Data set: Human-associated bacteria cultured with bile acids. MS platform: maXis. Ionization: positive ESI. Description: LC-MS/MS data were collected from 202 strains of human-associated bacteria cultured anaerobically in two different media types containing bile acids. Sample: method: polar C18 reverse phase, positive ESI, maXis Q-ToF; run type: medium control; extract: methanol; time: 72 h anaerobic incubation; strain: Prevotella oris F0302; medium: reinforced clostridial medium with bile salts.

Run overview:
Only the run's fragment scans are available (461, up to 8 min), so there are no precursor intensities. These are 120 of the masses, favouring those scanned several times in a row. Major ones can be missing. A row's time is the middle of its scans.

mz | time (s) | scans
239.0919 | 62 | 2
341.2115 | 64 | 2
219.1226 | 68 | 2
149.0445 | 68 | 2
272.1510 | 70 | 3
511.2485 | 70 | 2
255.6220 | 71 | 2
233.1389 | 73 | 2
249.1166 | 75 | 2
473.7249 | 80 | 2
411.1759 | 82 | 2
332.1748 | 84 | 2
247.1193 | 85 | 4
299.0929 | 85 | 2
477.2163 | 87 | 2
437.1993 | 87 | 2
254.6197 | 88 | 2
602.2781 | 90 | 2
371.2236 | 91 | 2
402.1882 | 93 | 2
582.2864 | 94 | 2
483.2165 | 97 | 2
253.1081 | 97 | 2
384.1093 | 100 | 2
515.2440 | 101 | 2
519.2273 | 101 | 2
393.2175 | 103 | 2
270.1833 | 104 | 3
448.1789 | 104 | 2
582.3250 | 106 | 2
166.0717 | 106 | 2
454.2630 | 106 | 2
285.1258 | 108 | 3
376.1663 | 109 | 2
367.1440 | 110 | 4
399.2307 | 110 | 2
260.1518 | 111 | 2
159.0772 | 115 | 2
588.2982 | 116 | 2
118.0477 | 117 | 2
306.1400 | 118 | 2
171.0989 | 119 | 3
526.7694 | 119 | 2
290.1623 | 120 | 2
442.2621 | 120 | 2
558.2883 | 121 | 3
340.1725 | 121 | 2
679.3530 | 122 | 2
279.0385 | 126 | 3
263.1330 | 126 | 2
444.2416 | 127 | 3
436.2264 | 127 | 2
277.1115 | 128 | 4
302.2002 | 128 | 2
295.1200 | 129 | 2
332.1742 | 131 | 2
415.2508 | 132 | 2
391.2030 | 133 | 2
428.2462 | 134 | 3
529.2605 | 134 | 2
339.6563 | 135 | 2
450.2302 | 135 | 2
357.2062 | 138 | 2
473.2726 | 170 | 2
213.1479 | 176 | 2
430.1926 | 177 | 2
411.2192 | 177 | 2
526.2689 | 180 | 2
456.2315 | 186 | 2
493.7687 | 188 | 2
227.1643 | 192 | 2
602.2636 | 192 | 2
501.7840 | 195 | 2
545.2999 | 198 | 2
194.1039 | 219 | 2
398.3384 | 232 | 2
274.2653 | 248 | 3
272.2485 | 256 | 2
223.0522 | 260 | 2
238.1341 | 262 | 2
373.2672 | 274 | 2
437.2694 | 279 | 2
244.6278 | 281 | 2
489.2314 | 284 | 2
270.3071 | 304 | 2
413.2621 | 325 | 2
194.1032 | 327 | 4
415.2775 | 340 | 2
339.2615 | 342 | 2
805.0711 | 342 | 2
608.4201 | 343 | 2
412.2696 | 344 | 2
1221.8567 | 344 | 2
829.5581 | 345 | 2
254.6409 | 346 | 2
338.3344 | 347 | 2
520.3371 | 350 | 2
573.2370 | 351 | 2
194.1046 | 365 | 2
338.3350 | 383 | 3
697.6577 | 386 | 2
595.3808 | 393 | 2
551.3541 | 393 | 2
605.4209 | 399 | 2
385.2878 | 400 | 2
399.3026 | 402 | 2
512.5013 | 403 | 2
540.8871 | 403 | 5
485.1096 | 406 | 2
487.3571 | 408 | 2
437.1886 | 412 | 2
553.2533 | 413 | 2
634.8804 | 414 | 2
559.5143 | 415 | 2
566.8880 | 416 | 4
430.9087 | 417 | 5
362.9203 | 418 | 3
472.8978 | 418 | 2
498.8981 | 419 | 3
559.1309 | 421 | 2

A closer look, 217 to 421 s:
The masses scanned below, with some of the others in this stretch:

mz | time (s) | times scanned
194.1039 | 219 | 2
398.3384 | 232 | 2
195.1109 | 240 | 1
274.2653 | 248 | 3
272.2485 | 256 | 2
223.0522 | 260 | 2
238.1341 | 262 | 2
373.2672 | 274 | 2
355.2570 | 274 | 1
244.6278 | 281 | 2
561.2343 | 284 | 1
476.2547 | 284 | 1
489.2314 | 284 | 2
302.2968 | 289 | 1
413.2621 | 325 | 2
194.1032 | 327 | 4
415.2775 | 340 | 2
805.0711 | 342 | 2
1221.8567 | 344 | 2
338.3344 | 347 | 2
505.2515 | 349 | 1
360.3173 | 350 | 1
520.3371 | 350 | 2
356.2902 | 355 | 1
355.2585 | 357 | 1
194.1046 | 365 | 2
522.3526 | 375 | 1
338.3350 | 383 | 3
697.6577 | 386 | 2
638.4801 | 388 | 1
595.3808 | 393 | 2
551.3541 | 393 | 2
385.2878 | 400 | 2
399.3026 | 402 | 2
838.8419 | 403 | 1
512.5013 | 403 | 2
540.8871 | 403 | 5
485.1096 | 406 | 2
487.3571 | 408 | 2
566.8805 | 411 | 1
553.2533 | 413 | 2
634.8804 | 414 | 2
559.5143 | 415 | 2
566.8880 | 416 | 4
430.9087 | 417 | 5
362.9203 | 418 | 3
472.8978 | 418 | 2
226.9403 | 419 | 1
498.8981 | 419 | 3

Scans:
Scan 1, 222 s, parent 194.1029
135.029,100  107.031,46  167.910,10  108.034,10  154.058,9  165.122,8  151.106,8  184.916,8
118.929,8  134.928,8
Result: Best ion formula, uncertain: C8H12N5O+. A better scan would help confirm this.

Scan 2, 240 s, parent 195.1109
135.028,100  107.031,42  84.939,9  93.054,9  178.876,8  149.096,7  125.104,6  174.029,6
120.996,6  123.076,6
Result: Unknown.

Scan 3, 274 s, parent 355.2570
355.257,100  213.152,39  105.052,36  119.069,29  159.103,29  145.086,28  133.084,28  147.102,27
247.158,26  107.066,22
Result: No confident match or formula.

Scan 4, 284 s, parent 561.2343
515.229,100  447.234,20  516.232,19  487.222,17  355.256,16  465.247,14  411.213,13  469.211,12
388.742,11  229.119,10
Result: Best ion formula, uncertain: C29H37O11+. A better scan would help confirm this.

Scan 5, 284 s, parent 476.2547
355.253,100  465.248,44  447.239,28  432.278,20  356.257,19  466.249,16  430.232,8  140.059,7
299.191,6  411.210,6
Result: Best ion formula, uncertain: C28H34N3O4+.

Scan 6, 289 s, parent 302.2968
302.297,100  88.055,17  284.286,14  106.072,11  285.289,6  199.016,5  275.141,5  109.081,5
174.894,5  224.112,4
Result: Losses from the precursor: H2O to 284.286.

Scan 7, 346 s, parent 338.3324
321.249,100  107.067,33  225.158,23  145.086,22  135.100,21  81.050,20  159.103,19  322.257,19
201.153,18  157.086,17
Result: No confident match or formula.

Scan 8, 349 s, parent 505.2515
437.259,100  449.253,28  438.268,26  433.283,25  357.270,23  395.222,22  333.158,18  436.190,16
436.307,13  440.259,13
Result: [M+H]+ of C25H36N4O5S; best candidate, uncertain: Velusetrag, CC(C)n1c(=O)c(C(=O)NC2CC3CCC(C2)N3CC(O)CN(C)S(C)(=O)=O)cc2ccccc21. A better scan would help confirm this. Estimated probability 0.51.
Possible structures for C25H36N4O5S [M+H]+ (probability):
  0.51 Velusetrag, CC(C)n1c(=O)c(C(=O)NC2CC3CCC(C2)N3CC(O)CN(C)S(C)(=O)=O)cc2ccccc21
  0.49 not listed
Assigned peaks:
  436.190 C21H30N3O5S+
  433.283 C23H37N4O4+

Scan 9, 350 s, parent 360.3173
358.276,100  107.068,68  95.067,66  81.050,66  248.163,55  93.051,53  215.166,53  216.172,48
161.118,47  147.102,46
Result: Low-mass fragments fit 147.102 C7H15O3+.

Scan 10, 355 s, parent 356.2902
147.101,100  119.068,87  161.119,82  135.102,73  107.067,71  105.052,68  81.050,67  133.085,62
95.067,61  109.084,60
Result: Low-mass fragments fit 135.102 C6H15O3+.

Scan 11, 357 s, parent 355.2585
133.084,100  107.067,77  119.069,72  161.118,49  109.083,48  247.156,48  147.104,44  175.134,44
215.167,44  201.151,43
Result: Low-mass fragments fit 161.118 C8H17O3+.

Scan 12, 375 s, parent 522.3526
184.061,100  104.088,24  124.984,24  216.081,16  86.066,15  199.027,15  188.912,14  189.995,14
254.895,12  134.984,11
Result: Best ion formula, uncertain: C26H53NO7P+. A better scan would help confirm this.

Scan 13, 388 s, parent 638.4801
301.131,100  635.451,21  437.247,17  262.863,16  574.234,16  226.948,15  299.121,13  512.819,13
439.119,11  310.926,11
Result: Best ion formula, uncertain: C33H69NO8P+. A better scan would help confirm this.

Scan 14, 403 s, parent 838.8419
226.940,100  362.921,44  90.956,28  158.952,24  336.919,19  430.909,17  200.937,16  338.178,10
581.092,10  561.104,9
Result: Reads as salt cluster ion. A better scan would help confirm this. Estimated probability 0.69.

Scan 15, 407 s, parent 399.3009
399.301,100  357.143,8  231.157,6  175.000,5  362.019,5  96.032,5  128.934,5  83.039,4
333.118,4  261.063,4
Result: Best ion formula, uncertain: C25H39N2O2+. A better scan would help confirm this.

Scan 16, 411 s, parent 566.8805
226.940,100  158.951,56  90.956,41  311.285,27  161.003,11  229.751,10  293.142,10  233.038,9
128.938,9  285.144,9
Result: Reads as inorganic or metal-containing ion. A better scan would help confirm this. Estimated probability 0.76.

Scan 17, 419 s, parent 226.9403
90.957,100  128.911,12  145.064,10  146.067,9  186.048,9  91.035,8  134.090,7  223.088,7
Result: Best ion formula, uncertain: C8HCl2N2O2+. A better scan would help confirm this. Some main peaks are unassigned, so the spectrum may be mixed.

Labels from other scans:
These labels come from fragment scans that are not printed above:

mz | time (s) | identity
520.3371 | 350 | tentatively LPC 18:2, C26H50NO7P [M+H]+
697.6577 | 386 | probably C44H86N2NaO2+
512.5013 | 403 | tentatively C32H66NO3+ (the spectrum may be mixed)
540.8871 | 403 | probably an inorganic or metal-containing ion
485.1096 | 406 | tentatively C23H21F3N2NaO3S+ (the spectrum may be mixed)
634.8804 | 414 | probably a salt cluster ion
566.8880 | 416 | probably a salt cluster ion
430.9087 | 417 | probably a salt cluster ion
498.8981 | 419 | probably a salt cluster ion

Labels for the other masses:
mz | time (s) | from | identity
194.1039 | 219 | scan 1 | tentatively C8H12N5O+
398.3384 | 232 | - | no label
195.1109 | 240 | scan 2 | no label
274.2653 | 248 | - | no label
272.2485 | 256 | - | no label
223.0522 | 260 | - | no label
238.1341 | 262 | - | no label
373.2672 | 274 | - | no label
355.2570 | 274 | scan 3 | no label
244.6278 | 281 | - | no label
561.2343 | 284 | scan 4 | tentatively C29H37O11+
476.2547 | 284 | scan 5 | tentatively C28H34N3O4+
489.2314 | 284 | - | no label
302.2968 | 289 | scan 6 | no label
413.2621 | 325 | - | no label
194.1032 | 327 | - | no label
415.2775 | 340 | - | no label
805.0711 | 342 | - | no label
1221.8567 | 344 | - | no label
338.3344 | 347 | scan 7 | no label
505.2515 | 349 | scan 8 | tentatively Velusetrag, C25H36N4O5S [M+H]+
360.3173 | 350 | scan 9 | no label
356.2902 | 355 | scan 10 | no label
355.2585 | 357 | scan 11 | no label
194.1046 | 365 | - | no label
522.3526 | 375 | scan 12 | tentatively C26H53NO7P+
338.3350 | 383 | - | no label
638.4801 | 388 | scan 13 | tentatively C33H69NO8P+
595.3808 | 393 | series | likely an ethoxylated polymer, in a series with steps of C2H4O
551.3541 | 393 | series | likely an ethoxylated polymer, in a series with steps of C2H4O
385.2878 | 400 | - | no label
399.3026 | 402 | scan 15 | tentatively C25H39N2O2+
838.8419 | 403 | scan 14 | probably a salt cluster ion
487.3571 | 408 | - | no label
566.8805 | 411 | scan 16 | probably an inorganic or metal-containing ion
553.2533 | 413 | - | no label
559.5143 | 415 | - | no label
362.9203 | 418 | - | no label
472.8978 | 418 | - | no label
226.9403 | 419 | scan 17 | tentatively C8HCl2N2O2+ (the spectrum may be mixed)